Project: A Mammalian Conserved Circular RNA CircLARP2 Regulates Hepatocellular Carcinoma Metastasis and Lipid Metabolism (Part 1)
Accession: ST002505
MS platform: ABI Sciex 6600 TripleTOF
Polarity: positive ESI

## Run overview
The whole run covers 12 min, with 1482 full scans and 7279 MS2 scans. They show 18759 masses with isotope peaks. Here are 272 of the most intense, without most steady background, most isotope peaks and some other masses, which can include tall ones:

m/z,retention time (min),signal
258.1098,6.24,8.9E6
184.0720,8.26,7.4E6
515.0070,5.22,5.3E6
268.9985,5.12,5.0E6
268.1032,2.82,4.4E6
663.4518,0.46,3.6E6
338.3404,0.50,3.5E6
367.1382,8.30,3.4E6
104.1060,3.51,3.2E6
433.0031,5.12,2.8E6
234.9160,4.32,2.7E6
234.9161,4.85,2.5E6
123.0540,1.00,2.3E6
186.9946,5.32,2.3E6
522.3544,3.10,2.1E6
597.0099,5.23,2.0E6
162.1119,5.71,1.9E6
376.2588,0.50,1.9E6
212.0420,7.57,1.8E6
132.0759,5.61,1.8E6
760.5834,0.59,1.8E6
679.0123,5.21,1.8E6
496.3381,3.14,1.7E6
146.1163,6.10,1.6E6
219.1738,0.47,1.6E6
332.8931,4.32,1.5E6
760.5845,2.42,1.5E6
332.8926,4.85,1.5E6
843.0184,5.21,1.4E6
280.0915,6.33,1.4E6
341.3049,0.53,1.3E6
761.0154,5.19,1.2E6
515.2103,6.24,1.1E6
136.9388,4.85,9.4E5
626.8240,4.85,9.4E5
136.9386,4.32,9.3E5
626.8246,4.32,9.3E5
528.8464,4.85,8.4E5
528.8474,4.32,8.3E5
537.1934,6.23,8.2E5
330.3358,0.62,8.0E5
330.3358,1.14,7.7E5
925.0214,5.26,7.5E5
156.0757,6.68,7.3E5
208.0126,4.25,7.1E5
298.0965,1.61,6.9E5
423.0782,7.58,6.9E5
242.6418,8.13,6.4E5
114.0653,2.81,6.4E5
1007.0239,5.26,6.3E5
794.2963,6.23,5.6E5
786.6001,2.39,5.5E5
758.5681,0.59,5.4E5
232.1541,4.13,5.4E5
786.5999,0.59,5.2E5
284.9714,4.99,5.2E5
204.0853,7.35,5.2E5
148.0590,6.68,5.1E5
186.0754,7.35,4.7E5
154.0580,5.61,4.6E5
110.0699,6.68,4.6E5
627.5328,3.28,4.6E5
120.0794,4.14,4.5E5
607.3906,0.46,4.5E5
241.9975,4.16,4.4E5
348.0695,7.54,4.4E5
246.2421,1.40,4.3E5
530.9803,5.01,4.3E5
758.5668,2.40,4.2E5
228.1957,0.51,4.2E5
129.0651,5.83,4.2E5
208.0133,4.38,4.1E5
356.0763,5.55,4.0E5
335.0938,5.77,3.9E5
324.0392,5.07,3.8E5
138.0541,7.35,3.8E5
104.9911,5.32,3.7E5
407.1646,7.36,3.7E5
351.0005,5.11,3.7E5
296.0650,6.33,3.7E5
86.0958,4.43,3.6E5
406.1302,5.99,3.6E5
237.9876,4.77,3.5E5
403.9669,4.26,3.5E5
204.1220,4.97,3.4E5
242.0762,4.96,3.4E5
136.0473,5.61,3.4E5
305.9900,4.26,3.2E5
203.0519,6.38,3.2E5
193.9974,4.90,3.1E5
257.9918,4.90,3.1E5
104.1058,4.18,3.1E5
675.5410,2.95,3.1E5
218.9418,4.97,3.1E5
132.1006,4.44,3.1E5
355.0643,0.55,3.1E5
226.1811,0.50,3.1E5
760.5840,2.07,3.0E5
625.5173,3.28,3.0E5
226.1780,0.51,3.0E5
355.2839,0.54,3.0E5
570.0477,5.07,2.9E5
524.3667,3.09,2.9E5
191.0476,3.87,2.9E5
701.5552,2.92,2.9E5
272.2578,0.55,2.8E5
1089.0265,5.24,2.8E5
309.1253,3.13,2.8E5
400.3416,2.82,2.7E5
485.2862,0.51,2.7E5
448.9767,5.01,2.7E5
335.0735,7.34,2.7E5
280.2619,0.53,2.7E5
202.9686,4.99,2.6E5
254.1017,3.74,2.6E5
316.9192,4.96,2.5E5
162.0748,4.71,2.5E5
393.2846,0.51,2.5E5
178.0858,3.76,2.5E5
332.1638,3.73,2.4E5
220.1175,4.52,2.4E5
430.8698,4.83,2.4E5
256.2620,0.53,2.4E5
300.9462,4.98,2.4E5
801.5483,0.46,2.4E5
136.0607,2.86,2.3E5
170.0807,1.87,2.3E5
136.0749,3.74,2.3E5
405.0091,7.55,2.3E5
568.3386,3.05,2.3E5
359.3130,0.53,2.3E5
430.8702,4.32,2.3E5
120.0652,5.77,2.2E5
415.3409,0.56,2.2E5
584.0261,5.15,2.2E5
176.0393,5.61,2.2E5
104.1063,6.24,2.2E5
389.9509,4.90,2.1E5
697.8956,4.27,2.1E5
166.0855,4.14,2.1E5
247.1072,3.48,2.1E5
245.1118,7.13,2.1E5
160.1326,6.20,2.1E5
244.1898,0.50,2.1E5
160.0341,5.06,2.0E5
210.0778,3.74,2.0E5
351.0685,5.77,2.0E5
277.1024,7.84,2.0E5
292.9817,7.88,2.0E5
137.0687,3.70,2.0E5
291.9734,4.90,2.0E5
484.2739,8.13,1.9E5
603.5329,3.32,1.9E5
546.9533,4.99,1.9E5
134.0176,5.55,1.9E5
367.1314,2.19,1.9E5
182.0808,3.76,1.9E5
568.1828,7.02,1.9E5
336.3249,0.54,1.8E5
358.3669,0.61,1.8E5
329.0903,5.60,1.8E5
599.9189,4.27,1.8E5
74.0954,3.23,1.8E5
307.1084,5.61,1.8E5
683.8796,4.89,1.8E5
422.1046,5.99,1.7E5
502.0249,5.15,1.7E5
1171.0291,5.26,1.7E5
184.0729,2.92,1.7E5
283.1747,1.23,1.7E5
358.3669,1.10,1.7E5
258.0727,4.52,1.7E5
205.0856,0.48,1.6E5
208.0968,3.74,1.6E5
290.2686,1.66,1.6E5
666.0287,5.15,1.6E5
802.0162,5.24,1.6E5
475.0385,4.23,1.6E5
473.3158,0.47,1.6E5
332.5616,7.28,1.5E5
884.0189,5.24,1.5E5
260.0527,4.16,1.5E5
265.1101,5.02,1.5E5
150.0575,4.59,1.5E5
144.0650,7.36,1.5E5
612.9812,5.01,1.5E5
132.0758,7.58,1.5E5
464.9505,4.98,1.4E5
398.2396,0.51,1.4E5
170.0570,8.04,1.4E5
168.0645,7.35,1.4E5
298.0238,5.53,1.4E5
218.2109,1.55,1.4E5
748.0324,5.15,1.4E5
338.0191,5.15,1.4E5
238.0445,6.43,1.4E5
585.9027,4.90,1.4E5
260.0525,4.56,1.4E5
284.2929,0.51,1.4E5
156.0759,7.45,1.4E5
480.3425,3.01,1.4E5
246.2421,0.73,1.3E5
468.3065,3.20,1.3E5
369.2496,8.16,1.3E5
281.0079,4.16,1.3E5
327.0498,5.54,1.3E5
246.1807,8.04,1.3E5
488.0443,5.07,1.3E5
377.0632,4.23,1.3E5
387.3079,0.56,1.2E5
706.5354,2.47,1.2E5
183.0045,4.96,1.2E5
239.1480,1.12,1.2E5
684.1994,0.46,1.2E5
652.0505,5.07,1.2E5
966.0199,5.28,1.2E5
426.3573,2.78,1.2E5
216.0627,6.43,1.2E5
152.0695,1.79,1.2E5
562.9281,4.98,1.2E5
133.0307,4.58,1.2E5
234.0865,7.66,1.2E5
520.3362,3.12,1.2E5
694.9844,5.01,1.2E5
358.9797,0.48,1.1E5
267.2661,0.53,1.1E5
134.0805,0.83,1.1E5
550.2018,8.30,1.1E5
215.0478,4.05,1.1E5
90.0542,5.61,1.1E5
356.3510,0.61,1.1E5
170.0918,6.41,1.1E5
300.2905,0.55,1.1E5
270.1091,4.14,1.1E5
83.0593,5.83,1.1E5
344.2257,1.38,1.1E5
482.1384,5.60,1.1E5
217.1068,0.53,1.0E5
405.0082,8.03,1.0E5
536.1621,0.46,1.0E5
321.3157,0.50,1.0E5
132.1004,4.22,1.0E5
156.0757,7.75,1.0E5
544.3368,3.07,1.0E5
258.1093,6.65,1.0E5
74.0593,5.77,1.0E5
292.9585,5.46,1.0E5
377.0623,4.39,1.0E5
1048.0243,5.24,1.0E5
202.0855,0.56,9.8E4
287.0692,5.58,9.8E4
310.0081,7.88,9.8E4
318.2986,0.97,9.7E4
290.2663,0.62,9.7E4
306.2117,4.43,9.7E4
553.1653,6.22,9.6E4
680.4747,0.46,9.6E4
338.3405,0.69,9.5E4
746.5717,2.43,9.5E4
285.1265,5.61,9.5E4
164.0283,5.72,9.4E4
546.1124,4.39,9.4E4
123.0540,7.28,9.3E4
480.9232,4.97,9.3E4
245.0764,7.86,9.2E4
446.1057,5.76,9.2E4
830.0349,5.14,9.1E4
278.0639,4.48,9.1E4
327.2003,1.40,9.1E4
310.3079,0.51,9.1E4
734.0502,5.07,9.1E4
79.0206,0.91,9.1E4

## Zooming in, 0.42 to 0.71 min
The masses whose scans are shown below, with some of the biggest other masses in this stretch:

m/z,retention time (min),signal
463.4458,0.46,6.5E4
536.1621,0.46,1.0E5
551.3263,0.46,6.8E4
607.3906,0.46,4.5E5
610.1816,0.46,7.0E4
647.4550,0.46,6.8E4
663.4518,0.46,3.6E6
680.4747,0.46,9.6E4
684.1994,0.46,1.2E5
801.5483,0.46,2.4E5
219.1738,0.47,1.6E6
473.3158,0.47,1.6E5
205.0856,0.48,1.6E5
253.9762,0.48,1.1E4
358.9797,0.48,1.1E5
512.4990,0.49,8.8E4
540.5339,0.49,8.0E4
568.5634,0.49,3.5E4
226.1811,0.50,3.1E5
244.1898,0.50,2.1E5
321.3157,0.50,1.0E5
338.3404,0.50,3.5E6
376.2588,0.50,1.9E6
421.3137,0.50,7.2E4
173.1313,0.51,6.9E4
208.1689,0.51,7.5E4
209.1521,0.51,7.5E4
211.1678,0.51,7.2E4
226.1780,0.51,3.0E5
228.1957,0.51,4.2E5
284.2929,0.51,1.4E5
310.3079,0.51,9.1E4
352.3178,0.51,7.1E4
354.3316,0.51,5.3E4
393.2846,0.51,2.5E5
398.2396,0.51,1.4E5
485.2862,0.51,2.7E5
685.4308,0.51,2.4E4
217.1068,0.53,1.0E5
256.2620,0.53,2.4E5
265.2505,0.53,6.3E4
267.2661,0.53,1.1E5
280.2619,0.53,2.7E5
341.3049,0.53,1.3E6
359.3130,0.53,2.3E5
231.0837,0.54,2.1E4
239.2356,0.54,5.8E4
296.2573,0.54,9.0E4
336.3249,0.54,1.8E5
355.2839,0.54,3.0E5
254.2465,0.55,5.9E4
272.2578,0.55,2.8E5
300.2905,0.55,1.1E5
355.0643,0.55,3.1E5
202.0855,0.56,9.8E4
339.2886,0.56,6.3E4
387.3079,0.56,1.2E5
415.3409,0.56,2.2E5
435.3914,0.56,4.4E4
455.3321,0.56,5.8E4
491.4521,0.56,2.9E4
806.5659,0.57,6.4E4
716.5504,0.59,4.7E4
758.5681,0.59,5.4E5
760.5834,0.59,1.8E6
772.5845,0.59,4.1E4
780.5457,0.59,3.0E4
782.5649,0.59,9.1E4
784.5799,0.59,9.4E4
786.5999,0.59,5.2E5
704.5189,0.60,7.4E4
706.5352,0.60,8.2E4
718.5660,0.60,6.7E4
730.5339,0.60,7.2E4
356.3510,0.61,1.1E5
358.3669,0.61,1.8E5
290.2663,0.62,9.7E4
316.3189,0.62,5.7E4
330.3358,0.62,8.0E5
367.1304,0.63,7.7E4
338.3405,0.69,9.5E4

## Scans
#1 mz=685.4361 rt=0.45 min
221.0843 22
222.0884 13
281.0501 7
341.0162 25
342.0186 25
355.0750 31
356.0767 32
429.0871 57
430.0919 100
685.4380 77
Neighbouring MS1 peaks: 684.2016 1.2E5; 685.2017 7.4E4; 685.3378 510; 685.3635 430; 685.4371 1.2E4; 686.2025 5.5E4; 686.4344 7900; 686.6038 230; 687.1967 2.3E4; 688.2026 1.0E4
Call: Reads as siloxane background ion. The spectrum may be mixed.

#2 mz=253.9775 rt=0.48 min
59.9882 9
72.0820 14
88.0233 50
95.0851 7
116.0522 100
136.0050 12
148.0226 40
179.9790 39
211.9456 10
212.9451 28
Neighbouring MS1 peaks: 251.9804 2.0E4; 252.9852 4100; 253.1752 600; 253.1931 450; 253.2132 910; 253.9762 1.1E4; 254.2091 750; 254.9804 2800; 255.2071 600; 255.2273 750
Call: Neutral losses: C2H2O3 to 179.9790.

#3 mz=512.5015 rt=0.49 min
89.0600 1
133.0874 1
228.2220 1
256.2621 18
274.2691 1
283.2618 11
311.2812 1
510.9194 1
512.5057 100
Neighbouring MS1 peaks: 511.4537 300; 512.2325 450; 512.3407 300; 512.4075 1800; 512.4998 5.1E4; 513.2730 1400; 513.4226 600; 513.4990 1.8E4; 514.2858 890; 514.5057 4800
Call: Ion formula C32H66NO3+; adduct and structure open.
Peak assignments: 512.5057 C32H66NO3+ (precursor); 283.2618 C18H35O2+; 256.2621 C16H34NO+

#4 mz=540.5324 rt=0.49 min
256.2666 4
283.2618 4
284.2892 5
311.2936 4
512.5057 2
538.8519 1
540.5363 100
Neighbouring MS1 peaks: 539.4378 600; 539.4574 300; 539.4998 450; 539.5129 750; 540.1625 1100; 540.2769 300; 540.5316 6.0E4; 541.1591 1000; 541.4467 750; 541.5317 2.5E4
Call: Ion formula C34H70NO3+; adduct and structure open.

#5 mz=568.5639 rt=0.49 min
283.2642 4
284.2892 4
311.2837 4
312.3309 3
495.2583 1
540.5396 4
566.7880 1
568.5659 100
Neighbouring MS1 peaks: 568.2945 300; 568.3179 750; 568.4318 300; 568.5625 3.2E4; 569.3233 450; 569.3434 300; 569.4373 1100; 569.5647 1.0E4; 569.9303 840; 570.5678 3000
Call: Ion formula C36H74NO3+; adduct and structure open. This scan alone may not settle the call.

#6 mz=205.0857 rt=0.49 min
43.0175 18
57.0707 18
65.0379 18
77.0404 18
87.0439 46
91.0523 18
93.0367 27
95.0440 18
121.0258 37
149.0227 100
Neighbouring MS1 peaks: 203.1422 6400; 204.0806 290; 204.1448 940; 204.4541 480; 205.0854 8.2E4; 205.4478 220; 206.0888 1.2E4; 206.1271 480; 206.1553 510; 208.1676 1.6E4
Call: Ion formula C12H13O3+; adduct and structure open.
Peak assignments: 149.0227 C8H5O3+ (loss of C4H8); 87.0439 C4H7O2+; 65.0379 C5H5+; 57.0707 C4H9+; 43.0175 C2H3O+
Ranked candidates for C12H14O4 [M+H-H2O]+: Monobutyl phthalate, CCCCOC(=O)c1ccccc1C(=O)O: 0.20; other: 0.80

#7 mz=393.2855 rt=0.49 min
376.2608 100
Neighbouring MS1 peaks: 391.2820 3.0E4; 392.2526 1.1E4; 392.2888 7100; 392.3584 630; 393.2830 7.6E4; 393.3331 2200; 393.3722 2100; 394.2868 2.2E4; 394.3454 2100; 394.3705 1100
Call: Tentatively CC(C)(C)C(=O)Nc1cc(NC(=O)C(C)(C)C)cc(NC(=O)C(C)(C)C)c1 (C21H33N3O3, [M+NH4]+).
Peak assignments: 376.2608 C21H34N3O3+ (loss of NH3)
Ranked candidates for C21H33N3O3 [M+NH4]+: CC(C)(C)C(=O)Nc1cc(NC(=O)C(C)(C)C)cc(NC(=O)C(C)(C)C)c1: 0.60; other: 0.40

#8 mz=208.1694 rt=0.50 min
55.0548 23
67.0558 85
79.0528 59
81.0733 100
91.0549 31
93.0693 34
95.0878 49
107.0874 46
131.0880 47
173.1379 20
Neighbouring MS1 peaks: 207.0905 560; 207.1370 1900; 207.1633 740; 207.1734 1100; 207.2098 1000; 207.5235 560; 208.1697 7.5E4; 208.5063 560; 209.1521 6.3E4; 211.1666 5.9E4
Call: Ion formula C13H22NO+; adduct and structure open. This ion alone may not settle the call. Much of the strong signal is not assigned to this ion.

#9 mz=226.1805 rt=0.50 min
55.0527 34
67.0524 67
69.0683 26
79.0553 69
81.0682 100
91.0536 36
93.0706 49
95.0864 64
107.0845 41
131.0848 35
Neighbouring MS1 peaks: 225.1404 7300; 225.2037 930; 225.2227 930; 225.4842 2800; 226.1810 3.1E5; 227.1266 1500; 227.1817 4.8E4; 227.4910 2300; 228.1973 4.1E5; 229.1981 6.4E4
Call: Ion formula C13H24NO2+; adduct and structure open.
Peak assignments: 131.0848 C10H11+; 107.0845 C8H11+; 95.0864 C7H11+; 93.0706 C7H9+; 91.0536 C7H7+; 79.0553 C6H7+; 55.0527 C4H7+

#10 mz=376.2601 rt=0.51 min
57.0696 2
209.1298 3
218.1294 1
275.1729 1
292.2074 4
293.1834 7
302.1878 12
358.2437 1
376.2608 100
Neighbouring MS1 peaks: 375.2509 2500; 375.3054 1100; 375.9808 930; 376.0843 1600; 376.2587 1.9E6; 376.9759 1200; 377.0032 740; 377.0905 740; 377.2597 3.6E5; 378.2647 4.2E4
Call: Elutes with scan 7, and together they fit one molecule, C21H33N3O3, as [M+NH4]+ there and [M+H]+ here. Likely CC(C)(C)C(=O)Nc1cc(NC(=O)C(C)(C)C)cc(NC(=O)C(C)(C)C)c1 (C21H33N3O3, [M+H]+).
Peak assignments: 376.2608 C21H34N3O3+ (precursor); 302.1878 C17H24N3O2+ (loss of C4H10O); 293.1834 C16H25N2O3+ (loss of C5H9N); 275.1729 C16H23N2O2+ (*c1cc(NC(=O)C(C)(C)C)cc(NC(=O)C(C)(C)C)c1); 218.1294 C12H16N3O+; 209.1298 C11H17N2O2+; 57.0696 C4H9+ (*C(C)(C)C)
Ranked candidates for C21H33N3O3 [M+H]+: CC(C)(C)C(=O)Nc1cc(NC(=O)C(C)(C)C)cc(NC(=O)C(C)(C)C)c1: 0.76; other: 0.24

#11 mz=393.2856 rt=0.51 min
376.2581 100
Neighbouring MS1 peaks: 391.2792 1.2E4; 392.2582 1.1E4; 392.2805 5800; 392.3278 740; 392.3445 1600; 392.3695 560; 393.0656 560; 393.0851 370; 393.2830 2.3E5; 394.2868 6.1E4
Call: Appears at about the same time as scan 10, and together they fit one molecule, C21H33N3O3, as [M+H]+ there and [M+NH4]+ here. The ion is then C21H37N4O3+.
Peak assignments: 376.2581 C21H34N3O3+ (loss of NH3)
Ranked candidates for C21H33N3O3 [M+NH4]+: CC(C)(C)C(=O)Nc1cc(NC(=O)C(C)(C)C)cc(NC(=O)C(C)(C)C)c1: 0.50; other: 0.50

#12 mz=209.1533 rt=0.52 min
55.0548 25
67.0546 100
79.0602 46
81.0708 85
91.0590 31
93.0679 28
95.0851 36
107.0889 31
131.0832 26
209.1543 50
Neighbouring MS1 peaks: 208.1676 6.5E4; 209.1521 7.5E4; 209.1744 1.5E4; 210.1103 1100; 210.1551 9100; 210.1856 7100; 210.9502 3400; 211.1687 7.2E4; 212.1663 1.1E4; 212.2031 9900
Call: Ion formula C13H21O2+; adduct and structure open.
Peak assignments: 209.1543 C13H21O2+ (precursor); 95.0851 C7H11+; 81.0708 C6H9+; 67.0546 C5H7+; 55.0548 C4H7+

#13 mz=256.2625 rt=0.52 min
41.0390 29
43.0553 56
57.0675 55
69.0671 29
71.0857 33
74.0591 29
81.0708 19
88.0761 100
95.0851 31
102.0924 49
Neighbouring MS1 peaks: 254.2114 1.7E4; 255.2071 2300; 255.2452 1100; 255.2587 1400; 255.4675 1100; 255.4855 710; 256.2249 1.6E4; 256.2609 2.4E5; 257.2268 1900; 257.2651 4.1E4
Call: By mass alone: 102.0924 C5H12NO+, 88.0761 C4H10NO+, 74.0591 C3H8NO+, 71.0857 C5H11+, 43.0553 C3H7+, 41.0390 C3H5+.

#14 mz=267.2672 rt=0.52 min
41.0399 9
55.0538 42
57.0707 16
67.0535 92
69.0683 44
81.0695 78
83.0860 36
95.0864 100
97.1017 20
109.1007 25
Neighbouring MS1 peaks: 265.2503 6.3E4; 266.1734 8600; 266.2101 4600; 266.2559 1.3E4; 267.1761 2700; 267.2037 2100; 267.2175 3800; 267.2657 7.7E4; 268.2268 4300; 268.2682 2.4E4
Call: Tentatively the lipid FOH 18:2 (C18H34O, [M+H]+).
Peak assignments: 109.1007 C8H13+; 97.1017 C7H13+; 95.0864 C7H11+; 83.0860 C6H11+; 81.0695 C6H9+; 67.0535 C5H7+; 57.0707 C4H9+; 55.0538 C4H7+; 41.0399 C3H5+

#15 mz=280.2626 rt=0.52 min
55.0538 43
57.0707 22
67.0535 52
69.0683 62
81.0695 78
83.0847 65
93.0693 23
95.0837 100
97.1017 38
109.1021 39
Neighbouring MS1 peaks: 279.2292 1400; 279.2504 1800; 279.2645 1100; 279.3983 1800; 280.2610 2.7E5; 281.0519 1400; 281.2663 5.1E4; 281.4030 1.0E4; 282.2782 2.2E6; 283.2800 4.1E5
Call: Ion formula C18H34NO+; adduct and structure open.
Peak assignments: 109.1021 C8H13+; 97.1017 C7H13+; 93.0693 C7H9+; 83.0847 C6H11+; 81.0695 C6H9+; 67.0535 C5H7+; 57.0707 C4H9+; 55.0538 C4H7+

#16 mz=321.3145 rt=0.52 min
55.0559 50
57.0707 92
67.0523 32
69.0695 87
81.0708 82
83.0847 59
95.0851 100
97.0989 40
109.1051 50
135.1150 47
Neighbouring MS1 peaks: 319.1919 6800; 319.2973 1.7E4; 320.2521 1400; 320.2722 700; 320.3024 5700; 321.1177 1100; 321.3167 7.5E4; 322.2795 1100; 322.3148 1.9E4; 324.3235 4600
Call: Ion C22H41O+, likely [M+H-H2O]+ of C22H42O2; structure open.
Peak assignments: 95.0851 C7H11+; 83.0847 C6H11+; 81.0708 C6H9+; 69.0695 C5H9+; 57.0707 C4H9+

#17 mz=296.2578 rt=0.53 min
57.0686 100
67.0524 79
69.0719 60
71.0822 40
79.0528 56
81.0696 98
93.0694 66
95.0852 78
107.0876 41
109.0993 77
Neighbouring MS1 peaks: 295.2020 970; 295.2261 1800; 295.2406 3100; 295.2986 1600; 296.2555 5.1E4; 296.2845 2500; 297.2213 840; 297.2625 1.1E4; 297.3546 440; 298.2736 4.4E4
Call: Ion formula C18H34NO2+; adduct and structure open.
Peak assignments: 95.0852 C7H11+; 93.0694 C7H9+; 81.0696 C6H9+; 79.0528 C6H7+; 57.0686 C4H9+

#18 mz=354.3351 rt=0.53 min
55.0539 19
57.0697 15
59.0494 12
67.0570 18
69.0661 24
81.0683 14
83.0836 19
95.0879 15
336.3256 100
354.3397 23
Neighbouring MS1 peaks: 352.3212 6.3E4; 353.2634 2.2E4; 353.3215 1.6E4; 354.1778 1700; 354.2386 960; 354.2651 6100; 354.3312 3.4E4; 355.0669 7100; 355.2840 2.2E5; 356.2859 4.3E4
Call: Ion formula C22H44NO2+; adduct and structure open.
Peak assignments: 354.3397 C22H44NO2+ (precursor); 336.3256 C22H42NO+ (loss of H2O); 81.0683 C6H9+; 59.0494 C3H7O+; 57.0697 C4H9+; 55.0539 C4H7+

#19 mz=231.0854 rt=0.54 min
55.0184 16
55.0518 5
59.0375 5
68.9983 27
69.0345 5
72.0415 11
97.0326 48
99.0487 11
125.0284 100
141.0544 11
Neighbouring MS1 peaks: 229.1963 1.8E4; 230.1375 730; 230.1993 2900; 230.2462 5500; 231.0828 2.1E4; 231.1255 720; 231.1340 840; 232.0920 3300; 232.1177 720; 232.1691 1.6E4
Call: Ion formula probably C10H15O6+. Much of the strong signal is not assigned to this ion.

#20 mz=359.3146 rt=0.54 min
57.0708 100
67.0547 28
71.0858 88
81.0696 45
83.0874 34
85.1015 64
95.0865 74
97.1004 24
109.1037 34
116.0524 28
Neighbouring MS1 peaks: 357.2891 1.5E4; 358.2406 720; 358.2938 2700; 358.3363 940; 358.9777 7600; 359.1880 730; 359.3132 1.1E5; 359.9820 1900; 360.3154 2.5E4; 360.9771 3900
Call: [M+H]+ of MG 18:0, C21H42O4; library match, given at the level the spectrum supports.
Peak assignments: 97.1004 C7H13+; 95.0865 C7H11+; 85.1015 C6H13+; 81.0696 C6H9+; 71.0858 C5H11+; 67.0547 C5H7+; 57.0708 C4H9+

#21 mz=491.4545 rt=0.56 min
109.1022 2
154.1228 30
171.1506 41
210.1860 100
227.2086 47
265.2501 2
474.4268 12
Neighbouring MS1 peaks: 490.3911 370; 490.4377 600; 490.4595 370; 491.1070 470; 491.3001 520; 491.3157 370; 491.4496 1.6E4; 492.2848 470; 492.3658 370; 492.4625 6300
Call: Ion formula C31H59N2O2+; adduct and structure open.
Peak assignments: 474.4268 C31H56NO2+ (loss of NH3); 210.1860 C13H24NO+; 171.1506 C9H19N2O+; 154.1228 C9H16NO+

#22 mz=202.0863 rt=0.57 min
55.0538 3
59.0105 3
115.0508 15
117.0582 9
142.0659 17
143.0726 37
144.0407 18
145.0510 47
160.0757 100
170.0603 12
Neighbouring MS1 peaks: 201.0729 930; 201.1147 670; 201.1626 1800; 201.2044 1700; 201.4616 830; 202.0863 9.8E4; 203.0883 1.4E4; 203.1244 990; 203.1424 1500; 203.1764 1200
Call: Ion formula probably C12H12NO2+.
Peak assignments: 170.0603 C11H8NO+ (loss of CH4O); 160.0757 C10H10NO+ (loss of C2H2O); 142.0659 C10H8N+ (loss of C2H4O2)

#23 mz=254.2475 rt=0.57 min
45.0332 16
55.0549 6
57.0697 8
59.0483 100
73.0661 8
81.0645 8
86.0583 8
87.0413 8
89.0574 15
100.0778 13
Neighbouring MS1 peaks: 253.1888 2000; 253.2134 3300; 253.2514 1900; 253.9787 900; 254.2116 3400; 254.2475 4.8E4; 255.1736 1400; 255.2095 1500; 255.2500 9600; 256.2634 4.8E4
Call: Ion formula C16H32NO+; adduct and structure open. This ion alone may not settle the call.
Peak assignments: 73.0661 C4H9O+; 59.0483 C3H7O+; 57.0697 C4H9+; 55.0549 C4H7+; 45.0332 C2H5O+

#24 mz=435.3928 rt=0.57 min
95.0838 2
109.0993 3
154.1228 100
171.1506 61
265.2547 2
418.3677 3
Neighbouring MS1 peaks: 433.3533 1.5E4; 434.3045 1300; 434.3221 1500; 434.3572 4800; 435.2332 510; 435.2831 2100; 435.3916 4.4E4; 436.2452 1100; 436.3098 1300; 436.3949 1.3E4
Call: Ion formula C27H51N2O2+; adduct and structure open.
Peak assignments: 171.1506 C9H19N2O+; 154.1228 C9H16NO+

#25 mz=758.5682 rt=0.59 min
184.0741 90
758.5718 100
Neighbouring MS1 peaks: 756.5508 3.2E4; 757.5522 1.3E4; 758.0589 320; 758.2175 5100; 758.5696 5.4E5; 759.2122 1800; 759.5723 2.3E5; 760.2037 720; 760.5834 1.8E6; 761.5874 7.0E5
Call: [M+H]+ of PC 34:2, C42H80NO8P. This scan alone may not settle the call.

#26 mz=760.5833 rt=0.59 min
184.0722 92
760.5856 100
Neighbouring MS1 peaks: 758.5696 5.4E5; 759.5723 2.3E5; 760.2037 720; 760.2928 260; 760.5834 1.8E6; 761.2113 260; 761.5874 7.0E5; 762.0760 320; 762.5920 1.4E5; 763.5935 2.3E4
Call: Ion C42H83NO8P+, likely [M+H]+ of C42H82NO8P; structure open. Likely class: Glycerophospholipids. This scan alone may not settle the call.
Peak assignments: 760.5856 C42H83NO8P+ (precursor); 184.0722 C5H15NO4P+

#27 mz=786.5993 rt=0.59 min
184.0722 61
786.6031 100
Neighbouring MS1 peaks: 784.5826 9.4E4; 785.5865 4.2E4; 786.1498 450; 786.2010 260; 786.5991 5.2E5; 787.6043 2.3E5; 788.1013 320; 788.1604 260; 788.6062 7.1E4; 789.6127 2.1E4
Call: Ion formula C44H85NO8P+; adduct and structure open. This scan alone may not settle the call.
Peak assignments: 786.6031 C44H85NO8P+ (precursor); 184.0722 C5H15NO4P+

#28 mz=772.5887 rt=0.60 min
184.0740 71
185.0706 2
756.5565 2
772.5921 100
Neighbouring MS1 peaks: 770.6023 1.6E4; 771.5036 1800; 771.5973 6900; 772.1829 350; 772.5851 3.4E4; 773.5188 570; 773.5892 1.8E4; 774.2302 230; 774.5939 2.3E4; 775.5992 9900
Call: Ion formula probably C43H83NO8P+.

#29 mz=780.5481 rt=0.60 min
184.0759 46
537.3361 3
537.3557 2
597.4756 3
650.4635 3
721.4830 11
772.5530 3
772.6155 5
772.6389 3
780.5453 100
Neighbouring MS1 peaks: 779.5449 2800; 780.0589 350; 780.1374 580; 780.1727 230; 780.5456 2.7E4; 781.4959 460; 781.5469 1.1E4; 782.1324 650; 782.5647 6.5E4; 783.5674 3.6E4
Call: Comes out with scan 25, and the two masses fit one molecule, C42H80NO8P, as [M+H]+ there and [M+Na]+ here. So this ion is probably C42H80NNaO8P+.
Peak assignments: 780.5453 C42H80NNaO8P+ (precursor); 721.4830 C39H71NaO8P+ (loss of C3H9N); 184.0759 C12H10NO+

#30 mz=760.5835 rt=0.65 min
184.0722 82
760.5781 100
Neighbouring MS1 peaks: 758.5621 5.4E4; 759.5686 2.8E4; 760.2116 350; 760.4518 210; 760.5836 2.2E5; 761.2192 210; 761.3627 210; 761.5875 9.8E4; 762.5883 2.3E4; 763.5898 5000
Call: Ion C42H83NO8P+, likely [M+H]+ of C42H82NO8P; structure open.
Peak assignments: 760.5781 C42H83NO8P+ (precursor); 184.0722 C5H15NO4P+

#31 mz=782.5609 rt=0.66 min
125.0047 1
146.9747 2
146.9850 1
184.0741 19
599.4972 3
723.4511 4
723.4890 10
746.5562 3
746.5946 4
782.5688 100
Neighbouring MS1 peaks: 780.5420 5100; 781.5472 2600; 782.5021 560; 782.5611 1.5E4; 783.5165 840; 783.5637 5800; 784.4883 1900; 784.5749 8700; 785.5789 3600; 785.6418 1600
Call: Elutes with scan 26, and the two masses fit one molecule, C42H82NO8P, as [M+H]+ there and [M+Na]+ here. That would make the ion C42H82NNaO8P+.
Peak assignments: 782.5688 C42H82NNaO8P+ (precursor); 723.4890 C39H73NaO8P+ (loss of C3H9N); 146.9850 C4H4O4P+

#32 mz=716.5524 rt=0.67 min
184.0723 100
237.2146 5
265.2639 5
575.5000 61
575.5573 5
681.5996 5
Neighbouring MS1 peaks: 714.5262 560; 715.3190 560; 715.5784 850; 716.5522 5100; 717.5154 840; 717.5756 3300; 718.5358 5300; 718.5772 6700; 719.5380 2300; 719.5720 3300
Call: Ion C40H79NO7P+, likely [M+H]+ of C40H78NO7P; structure open. This scan alone may not settle the call.
Peak assignments: 575.5000 C37H67O4+; 184.0723 C5H15NO4P+

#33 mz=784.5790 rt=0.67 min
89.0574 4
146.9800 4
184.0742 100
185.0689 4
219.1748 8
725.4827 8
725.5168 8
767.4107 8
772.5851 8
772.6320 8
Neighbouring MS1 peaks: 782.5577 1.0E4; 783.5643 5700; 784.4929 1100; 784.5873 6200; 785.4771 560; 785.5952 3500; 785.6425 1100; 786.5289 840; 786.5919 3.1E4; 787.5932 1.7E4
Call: Ion C44H83NO8P+, likely [M+H]+ of C44H82NO8P; structure open.
Peak assignments: 725.5168 C41H74O8P+ (loss of C3H9N); 219.1748 C15H23O+

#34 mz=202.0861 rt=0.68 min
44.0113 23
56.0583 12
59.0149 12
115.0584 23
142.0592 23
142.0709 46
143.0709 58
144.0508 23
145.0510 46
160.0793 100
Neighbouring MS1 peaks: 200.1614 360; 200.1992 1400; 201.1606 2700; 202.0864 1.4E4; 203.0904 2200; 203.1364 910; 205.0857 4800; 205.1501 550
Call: Ion formula probably C12H12NO2+. This scan alone may not settle the call. Much of the strong signal is not assigned to this ion.

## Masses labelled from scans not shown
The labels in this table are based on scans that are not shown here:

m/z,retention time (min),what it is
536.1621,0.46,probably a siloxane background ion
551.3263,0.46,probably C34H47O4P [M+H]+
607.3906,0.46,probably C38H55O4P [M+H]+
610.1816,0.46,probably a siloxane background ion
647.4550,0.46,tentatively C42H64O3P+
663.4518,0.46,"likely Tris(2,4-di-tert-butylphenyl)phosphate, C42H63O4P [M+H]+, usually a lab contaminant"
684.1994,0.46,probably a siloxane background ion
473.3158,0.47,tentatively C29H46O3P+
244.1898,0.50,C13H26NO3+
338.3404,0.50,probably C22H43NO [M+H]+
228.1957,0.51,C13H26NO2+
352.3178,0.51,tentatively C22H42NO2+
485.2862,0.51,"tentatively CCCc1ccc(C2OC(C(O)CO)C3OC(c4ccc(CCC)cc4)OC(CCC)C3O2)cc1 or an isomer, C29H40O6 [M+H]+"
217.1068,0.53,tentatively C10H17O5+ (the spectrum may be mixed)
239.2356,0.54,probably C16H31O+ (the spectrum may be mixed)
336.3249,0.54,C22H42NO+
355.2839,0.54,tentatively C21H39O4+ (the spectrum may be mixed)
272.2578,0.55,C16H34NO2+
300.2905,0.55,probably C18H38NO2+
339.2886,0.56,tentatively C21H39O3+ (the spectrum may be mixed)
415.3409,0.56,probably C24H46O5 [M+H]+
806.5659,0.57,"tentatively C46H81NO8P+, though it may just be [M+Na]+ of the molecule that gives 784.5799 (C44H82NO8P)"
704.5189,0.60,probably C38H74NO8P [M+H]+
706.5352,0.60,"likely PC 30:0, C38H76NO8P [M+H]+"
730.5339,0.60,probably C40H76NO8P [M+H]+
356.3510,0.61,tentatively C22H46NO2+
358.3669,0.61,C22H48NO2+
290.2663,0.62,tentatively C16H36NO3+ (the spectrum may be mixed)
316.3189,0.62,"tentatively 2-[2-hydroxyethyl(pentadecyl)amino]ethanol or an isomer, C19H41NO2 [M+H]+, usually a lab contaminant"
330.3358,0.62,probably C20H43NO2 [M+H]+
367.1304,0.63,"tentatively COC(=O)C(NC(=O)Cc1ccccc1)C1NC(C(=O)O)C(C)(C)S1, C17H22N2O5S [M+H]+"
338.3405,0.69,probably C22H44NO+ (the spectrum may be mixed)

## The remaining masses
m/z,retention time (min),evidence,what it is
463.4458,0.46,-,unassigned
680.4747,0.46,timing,"probably [M+NH4]+ of the molecule that gives 663.4518 (likely Tris(2,4-di-tert-butylphenyl)phosphate), usually a lab contaminant"
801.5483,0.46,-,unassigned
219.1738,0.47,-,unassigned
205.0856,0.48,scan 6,C12H13O3+
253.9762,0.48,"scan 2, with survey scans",probably an isotope peak of 251.9799
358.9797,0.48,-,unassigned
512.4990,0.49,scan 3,C32H66NO3+
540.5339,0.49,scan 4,probably C34H70NO3+
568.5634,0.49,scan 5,probably C36H74NO3+
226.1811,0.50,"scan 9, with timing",probably [M+H-H2O]+ of the molecule that gives 244.1898 (C13H25NO3)
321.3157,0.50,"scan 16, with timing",probably [M+H-NH3]+ of the molecule that gives 338.3404 (C22H43NO)
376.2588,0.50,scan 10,"likely CC(C)(C)C(=O)Nc1cc(NC(=O)C(C)(C)C)cc(NC(=O)C(C)(C)C)c1, C21H33N3O3 [M+H]+, usually a lab contaminant"
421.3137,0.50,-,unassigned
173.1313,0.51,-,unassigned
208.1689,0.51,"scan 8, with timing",probably [M+H-2H2O]+ of the molecule that gives 244.1898 (C13H25NO3)
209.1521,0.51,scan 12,C13H21O2+
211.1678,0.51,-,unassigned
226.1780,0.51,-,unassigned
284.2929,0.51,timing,probably [M+NH4]+ of the molecule that gives 267.2661 (tentatively FOH 18:2)
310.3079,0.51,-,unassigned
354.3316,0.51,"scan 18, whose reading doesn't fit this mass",unassigned
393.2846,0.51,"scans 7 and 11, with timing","probably [M+NH4]+ of the molecule that gives 376.2588 (C21H33N3O3), usually a lab contaminant"
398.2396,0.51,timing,"probably [M+Na]+ of the molecule that gives 376.2588 (C21H33N3O3), usually a lab contaminant"
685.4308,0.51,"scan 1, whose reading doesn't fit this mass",unassigned
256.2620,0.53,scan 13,unassigned
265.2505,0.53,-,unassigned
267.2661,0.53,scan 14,"tentatively FOH 18:2, C18H34O [M+H]+"
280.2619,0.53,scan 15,C18H34NO+
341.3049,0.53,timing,probably [M+H-H2O]+ of the molecule that gives 359.3130 (putatively MG 18:0)
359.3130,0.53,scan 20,"putatively MG 18:0, C21H42O4 [M+H]+"
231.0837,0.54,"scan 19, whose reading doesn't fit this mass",unassigned
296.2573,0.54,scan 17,C18H34NO2+
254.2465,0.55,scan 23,probably C16H32NO+
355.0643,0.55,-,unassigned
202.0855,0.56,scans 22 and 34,tentatively C12H12NO2+
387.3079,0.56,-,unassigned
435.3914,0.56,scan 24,C27H51N2O2+
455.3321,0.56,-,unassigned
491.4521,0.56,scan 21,C31H59N2O2+
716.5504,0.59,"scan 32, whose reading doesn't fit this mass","likely a PEG-type polymer or detergent, one of a series 44.026 Da apart in neutral mass"
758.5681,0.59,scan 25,"likely PC 34:2, C42H80NO8P [M+H]+"
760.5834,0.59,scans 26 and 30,probably C42H82NO8P [M+H]+
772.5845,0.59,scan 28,tentatively C43H83NO8P+
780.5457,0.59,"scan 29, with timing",probably [M+Na]+ of the molecule that gives 758.5681 (likely PC 34:2)
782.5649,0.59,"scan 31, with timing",probably [M+Na]+ of the molecule that gives 760.5834 (C42H82NO8P)
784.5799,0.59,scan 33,probably C44H82NO8P [M+H]+
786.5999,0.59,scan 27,probably C44H85NO8P+
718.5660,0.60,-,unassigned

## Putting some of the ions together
- At 0.46 min, 2 masses probably come from one molecule, likely Tris(2,4-di-tert-butylphenyl)phosphate (C42H63O4P), usually a lab contaminant: 663.4518 [M+H]+ and 680.4747 [M+NH4]+.
- At 0.50 min, 3 masses probably come from one molecule, likely CC(C)(C)C(=O)Nc1cc(NC(=O)C(C)(C)C)cc(NC(=O)C(C)(C)C)c1 (C21H33N3O3), usually a lab contaminant: 376.2588 [M+H]+, 398.2396 [M+Na]+ and 393.2846 [M+NH4]+.
- At 0.50 min, 2 masses probably come from one molecule, C22H43NO: 338.3404 [M+H]+ and 321.3157 [M+H-NH3]+.
- At 0.50 min, 3 masses probably come from one molecule, C13H25NO3: 244.1898 [M+H]+, 226.1811 [M+H-H2O]+ and 208.1689 [M+H-2H2O]+.
- At 0.53 min, 2 masses probably come from one molecule, putatively MG 18:0 (C21H42O4): 359.3130 [M+H]+ and 341.3049 [M+H-H2O]+.
- At 0.53 min, 2 masses probably come from one molecule, tentatively FOH 18:2 (C18H34O): 267.2661 [M+H]+ and 284.2929 [M+NH4]+.
- At 0.59 min, 2 masses probably come from one molecule, likely PC 34:2 (C42H80NO8P): 758.5681 [M+H]+ and 780.5457 [M+Na]+.
- At 0.59 min, 2 masses probably come from one molecule, C42H82NO8P: 760.5834 [M+H]+ and 782.5649 [M+Na]+.